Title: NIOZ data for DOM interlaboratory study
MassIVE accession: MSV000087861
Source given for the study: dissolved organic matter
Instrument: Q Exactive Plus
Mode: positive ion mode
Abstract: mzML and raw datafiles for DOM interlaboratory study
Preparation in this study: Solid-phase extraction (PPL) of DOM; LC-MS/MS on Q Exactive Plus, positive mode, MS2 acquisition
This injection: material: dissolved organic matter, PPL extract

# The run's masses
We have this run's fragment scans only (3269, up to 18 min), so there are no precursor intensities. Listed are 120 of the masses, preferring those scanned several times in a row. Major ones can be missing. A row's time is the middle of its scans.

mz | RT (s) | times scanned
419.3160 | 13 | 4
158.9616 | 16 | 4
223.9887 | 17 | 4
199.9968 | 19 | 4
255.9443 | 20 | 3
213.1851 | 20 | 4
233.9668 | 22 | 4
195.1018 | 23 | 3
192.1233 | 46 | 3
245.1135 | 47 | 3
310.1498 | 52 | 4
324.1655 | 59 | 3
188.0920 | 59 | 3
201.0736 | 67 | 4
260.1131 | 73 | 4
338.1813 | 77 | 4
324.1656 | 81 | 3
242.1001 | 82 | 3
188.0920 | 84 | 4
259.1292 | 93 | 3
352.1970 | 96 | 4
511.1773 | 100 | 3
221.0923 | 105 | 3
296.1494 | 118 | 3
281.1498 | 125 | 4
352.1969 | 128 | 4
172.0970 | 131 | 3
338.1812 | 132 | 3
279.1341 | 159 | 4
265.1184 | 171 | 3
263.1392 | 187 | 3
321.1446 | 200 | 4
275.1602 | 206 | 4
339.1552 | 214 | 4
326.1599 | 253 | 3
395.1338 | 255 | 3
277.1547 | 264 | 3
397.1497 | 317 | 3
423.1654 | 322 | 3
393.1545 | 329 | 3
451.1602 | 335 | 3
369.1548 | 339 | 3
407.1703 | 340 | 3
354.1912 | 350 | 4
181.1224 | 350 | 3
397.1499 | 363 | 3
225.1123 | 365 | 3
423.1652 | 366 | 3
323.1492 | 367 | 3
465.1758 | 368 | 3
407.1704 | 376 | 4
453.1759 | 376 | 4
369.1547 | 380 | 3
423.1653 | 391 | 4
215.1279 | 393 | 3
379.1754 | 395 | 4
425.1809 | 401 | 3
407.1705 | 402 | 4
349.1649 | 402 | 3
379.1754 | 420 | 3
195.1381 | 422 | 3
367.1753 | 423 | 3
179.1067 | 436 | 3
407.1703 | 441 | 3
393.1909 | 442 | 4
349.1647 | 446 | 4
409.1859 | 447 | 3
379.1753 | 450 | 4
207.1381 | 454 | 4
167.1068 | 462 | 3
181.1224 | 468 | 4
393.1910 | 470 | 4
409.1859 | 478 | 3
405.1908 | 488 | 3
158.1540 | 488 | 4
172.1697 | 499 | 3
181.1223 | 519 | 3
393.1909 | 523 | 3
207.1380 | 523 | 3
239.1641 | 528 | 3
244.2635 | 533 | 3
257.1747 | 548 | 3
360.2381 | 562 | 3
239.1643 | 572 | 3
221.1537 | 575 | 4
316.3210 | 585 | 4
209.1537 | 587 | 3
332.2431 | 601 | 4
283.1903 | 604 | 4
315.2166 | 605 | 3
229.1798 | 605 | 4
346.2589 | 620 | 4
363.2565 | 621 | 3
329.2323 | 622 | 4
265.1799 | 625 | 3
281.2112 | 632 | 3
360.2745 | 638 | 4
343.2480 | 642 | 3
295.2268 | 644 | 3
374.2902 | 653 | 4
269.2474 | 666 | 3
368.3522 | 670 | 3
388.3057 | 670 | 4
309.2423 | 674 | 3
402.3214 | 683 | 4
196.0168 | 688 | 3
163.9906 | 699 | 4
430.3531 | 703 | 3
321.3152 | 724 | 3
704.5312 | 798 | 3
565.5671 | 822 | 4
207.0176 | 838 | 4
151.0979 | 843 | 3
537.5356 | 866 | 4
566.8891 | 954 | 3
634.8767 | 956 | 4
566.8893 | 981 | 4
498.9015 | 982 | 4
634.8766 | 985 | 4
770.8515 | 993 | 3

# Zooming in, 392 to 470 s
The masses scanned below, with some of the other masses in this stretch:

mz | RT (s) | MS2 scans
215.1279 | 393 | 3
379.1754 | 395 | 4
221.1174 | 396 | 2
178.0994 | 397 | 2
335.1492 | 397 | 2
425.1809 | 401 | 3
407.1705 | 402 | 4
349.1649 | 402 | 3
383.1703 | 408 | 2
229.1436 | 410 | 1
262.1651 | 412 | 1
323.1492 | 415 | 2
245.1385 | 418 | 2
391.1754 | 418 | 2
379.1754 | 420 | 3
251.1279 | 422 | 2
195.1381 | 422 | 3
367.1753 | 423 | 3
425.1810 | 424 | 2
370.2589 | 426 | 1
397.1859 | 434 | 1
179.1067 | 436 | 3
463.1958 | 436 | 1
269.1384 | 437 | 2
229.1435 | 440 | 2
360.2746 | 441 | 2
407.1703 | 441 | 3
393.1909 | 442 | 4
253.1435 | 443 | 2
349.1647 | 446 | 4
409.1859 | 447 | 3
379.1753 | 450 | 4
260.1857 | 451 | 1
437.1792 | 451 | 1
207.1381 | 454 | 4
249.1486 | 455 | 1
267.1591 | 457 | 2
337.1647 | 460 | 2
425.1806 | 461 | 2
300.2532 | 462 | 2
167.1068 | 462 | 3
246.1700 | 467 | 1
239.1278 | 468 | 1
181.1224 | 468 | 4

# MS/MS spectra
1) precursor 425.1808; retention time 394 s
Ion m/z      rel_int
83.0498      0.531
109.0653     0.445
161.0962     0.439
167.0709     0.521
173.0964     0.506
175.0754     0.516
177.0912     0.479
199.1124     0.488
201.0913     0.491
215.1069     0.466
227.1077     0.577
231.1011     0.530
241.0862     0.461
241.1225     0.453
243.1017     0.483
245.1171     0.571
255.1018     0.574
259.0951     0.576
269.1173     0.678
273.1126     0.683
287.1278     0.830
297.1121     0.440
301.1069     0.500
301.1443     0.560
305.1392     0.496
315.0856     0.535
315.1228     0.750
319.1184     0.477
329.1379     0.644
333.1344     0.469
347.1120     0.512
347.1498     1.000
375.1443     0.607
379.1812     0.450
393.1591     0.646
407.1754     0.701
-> Mass differences fit C6H12O6 to 245.1171. C21H29O9+; most likely C21H28O9 as [M+H]+. No structure assigned. Confidence 0.76.

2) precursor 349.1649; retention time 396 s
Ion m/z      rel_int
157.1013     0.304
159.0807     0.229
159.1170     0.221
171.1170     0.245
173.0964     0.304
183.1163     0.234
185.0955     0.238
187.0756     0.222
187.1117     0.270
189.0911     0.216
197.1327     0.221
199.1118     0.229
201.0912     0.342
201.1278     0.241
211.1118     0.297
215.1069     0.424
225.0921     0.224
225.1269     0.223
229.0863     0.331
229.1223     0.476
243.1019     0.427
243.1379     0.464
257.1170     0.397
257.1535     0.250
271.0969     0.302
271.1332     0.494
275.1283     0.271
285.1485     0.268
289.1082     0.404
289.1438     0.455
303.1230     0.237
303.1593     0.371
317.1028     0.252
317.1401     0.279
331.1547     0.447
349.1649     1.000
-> Mass differences fit H2O to 331.1547, CH4O to 317.1401, CH2O2 to 303.1593, C2H4O2 to 289.1438. C19H25O6+; most likely C19H24O6 as [M+H]+. No structure assigned. Confidence 0.84.

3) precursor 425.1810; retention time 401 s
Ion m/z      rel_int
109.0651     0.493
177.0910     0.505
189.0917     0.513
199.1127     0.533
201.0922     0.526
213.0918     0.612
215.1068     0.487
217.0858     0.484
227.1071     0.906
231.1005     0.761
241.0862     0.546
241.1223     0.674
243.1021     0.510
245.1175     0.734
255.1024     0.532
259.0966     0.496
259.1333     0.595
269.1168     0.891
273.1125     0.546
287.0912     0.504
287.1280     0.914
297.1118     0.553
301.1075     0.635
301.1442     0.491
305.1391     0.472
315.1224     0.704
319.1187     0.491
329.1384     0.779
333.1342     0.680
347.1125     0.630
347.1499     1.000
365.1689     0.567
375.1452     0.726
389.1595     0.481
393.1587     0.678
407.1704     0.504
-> The ion is C21H29O9+. Confidence 1.00.

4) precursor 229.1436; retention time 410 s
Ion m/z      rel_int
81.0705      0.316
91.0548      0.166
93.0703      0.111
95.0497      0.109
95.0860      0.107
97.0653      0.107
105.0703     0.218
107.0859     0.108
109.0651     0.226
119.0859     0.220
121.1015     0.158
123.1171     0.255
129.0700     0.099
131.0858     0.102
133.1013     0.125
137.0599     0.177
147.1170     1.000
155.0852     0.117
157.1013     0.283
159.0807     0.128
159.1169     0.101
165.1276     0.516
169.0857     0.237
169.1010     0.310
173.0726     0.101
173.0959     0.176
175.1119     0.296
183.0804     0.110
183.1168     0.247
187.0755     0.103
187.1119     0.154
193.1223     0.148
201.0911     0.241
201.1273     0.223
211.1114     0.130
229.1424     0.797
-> Mass differences fit 2 H2O to 193.1223, 3 H2O to 175.1119, CH2O2 + H2O to 165.1276. Low-mass fragments fit 165.1276 C11H17O+, 123.1171 C9H15+, 121.1015 C9H13+, 109.0651 C7H9O+, 81.0705 C6H9+. Ranked ion formulas (unconfirmed): C12H21O4+, score 0.89. The first would be C12H20O4 as [M+H]+. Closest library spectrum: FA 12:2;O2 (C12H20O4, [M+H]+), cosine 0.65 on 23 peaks; too weak to name it.

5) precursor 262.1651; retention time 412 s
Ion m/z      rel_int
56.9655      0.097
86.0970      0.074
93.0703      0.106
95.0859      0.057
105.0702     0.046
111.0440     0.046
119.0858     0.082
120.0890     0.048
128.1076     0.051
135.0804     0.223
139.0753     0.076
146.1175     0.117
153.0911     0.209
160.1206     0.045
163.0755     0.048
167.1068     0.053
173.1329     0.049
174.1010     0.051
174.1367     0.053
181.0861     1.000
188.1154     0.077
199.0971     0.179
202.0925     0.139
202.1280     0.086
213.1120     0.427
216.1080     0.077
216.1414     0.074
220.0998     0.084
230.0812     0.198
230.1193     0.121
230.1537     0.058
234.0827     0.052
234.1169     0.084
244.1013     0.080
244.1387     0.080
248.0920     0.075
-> C12H24NO5+; most likely C12H20O5 as [M+NH4]+. No structure assigned. Confidence 0.88.

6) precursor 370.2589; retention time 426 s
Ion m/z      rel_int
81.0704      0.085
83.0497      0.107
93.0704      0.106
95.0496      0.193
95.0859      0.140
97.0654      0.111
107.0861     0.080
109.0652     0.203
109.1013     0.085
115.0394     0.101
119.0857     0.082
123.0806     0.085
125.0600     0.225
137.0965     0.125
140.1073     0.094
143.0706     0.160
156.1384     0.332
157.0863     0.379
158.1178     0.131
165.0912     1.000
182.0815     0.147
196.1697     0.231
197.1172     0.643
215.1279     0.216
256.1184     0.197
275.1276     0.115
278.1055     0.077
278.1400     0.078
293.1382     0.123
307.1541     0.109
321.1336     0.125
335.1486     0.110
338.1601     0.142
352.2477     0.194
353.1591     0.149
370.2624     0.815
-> Low-mass fragments fit 157.0863 C8H13O3+, 156.1384 C9H18NO+, 125.0600 C7H9O2+, 109.0652 C7H9O+, 95.0496 C6H7O+.

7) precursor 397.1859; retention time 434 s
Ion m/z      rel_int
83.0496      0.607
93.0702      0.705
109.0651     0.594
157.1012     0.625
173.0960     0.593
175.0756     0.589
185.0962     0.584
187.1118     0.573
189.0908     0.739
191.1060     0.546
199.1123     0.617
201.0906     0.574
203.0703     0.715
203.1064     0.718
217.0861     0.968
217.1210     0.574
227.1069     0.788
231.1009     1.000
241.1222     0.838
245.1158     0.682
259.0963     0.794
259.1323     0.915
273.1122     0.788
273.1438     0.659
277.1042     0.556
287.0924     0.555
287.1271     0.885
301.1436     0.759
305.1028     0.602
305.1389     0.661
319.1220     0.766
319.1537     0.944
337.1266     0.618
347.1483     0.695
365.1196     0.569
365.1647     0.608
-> Tentative composition C20H29O8+. This scan alone may not settle the call.

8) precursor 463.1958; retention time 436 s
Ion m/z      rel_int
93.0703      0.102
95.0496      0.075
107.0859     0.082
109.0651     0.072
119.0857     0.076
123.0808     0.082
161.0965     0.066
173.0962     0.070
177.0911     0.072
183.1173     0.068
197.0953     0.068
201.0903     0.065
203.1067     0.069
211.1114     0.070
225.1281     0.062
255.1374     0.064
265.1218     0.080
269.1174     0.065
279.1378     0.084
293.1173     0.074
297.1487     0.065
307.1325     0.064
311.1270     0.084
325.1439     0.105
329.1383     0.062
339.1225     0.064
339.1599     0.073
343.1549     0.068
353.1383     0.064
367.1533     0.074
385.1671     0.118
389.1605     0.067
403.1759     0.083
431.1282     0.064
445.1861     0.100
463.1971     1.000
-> Mass differences fit H2O to 445.1861, C2H4O2 to 403.1759. Tentative composition C24H31O9+. Confidence 0.71.
Candidates for C24H30O9 [M+H]+, with the chance of each:
- COC(=O)C1CC(OC(C)=O)C(=O)C2C1(C)CCC1C(=O)OC(C(O)c3ccco3)CC12C: 14%
- COC(=O)C1CC(OC(C)=O)C(=O)C2C1(C)CCC1C(=O)OC(c3ccoc3CO)CC12C: 8%
- other: 78%

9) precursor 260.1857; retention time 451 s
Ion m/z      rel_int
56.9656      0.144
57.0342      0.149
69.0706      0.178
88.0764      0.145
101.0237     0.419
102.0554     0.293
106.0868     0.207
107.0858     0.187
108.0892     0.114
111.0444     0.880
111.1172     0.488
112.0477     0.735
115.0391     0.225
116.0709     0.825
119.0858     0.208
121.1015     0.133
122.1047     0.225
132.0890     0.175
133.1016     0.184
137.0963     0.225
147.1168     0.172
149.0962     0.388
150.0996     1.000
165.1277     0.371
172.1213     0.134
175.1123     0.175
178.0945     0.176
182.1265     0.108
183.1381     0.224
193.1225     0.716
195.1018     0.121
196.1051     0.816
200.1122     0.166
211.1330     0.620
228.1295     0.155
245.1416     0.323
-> The ion is C13H26NO4+. Confidence 1.00.

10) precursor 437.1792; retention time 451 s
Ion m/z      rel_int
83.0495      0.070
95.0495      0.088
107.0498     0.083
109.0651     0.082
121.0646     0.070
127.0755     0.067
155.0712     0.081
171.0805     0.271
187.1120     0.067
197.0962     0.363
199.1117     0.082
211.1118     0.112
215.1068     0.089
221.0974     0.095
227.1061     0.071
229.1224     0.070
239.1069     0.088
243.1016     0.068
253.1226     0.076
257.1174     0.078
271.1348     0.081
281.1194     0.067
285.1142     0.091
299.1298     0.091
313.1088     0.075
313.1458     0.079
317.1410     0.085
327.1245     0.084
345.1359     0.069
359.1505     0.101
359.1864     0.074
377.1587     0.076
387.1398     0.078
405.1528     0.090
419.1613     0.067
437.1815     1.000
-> Mass differences fit C2H4O2 to 377.1587, C6H12O6 to 257.1174. Tentative composition C22H29O9+. This scan alone may not settle the call. Confidence 0.67.

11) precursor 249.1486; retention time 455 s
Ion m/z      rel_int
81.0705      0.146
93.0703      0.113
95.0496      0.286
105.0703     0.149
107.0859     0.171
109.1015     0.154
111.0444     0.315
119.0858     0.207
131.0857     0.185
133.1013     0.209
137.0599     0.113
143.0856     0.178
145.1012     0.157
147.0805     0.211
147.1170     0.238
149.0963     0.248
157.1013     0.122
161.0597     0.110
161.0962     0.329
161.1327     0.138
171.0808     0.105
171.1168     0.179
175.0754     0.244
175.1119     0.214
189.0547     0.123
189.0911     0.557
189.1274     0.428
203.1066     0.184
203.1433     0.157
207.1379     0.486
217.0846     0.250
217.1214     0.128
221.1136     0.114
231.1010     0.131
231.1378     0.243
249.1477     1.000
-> Mass differences fit H2O to 231.1378, C2H2O to 207.1379, C2H6O to 203.1066, C2H4O2 to 189.1274. Low-mass fragments fit 161.0962 C11H13O+, 149.0963 C10H13O+, 147.1170 C11H15+, 111.0444 C6H7O2+, 95.0496 C6H7O+.

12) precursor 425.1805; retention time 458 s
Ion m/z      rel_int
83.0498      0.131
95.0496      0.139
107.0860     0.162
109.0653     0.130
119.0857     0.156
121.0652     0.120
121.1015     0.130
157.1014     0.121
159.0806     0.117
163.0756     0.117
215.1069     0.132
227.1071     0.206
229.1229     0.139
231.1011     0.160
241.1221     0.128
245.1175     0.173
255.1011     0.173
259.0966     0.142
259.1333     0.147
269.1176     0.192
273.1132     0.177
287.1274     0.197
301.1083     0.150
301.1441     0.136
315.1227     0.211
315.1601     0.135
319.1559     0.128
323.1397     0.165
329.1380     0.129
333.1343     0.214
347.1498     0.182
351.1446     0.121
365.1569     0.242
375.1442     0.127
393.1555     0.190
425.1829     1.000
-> Mass differences fit CH4O to 393.1555, C6H12O6 to 245.1175. C21H29O9+; most likely C21H28O9 as [M+H]+. No structure assigned. Confidence 0.82.

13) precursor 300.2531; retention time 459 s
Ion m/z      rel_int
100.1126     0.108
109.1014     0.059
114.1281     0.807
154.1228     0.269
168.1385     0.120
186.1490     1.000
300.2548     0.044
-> Tentative composition C17H34NO3+. Confidence 0.86.

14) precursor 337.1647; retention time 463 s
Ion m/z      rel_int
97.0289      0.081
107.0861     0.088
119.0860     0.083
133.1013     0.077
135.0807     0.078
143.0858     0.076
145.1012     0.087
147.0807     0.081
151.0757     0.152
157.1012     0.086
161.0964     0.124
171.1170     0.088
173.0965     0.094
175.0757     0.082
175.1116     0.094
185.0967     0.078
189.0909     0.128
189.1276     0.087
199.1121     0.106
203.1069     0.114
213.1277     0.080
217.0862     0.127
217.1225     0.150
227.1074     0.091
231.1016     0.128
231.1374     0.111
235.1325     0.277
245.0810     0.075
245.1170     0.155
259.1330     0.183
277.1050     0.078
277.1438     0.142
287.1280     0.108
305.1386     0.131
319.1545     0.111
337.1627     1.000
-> Mass differences fit H2O to 319.1545, CH4O to 305.1386, C2H4O2 to 277.1438, C6H10O5 to 175.1116. Low-mass fragments fit 171.1170 C13H15+, 161.0964 C11H13O+, 157.1012 C12H13+, 145.1012 C11H13+, 107.0861 C8H11+.

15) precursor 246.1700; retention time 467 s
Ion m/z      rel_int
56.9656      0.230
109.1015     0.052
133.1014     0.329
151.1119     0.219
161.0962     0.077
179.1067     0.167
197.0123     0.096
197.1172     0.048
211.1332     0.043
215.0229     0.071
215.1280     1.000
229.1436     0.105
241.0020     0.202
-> C12H24NO4+; most likely C12H20O4 as [M+NH4]+. No structure assigned. Confidence 0.99.
Candidates for C12H20O4 [M+NH4]+, with the chance of each:
- COC(=O)CCCCCCC1CCC(=O)O1 (in silico): 9%
- 3-(cyclohexylmethyl)-4-methoxy-4-oxobutanoic acid, COC(=O)C(CC(=O)O)CC1CCCCC1: 6%
- other: 85%

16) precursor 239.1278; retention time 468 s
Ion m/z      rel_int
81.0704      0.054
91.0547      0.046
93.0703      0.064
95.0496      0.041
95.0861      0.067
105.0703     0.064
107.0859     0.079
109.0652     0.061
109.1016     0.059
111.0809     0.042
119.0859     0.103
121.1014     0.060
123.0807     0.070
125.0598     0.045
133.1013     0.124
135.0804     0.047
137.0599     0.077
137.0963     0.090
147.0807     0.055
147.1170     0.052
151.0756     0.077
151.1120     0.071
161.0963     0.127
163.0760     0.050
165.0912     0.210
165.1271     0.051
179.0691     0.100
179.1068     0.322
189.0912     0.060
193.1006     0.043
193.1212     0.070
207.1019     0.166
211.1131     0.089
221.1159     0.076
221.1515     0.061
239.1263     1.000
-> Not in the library, but it fragments like Methyl jasmonate (CCC=CCC1C(=O)CCC1CC(=O)OC) offset by +13.9793 = +O -H2. Ion C13H19O4+, neutral C13H18O4. The link is tentative.

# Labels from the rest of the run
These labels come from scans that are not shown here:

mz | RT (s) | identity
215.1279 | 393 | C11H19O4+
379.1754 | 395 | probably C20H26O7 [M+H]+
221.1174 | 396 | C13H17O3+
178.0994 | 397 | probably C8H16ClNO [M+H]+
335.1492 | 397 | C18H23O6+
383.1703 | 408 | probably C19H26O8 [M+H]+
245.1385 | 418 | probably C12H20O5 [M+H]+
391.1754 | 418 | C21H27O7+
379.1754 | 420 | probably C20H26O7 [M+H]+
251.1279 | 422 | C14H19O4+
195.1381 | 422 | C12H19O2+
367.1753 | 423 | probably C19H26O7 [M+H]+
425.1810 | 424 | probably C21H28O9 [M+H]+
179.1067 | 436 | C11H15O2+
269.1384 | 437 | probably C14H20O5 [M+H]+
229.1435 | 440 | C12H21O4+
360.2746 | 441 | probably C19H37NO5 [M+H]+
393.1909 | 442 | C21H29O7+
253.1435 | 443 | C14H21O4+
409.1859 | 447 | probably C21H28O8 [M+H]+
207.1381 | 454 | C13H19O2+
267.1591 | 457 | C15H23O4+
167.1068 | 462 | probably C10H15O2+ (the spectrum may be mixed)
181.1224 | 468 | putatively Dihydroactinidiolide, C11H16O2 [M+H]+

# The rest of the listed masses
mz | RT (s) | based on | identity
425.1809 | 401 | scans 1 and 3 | probably C21H28O9 [M+H]+
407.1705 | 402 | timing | probably [M+H-H2O]+ of the molecule that gives 425.1809 (C21H28O9)
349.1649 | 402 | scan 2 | probably C19H24O6 [M+H]+
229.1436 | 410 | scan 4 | unknown
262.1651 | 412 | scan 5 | probably C12H20O5 [M+NH4]+
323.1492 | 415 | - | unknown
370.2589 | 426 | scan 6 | unknown
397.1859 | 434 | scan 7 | tentatively C20H29O8+
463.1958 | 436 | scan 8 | tentatively C24H31O9+
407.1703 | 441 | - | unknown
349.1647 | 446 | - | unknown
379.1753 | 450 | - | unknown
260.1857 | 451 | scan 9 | C13H26NO4+
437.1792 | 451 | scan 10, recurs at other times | tentatively C22H29O9+ (perhaps background, or a peak's tail)
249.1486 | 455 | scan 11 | unknown
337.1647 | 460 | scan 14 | unknown
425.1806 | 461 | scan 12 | probably C21H28O9 [M+H]+
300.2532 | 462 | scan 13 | tentatively C17H34NO3+
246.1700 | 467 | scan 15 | probably C12H20O4 [M+NH4]+
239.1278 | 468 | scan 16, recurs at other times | C13H19O4+ (perhaps background, or a peak's tail)

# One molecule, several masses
- At 401 s, 2 masses probably come from one molecule, C21H28O9: 425.1809 [M+H]+ and 407.1705 [M+H-H2O]+.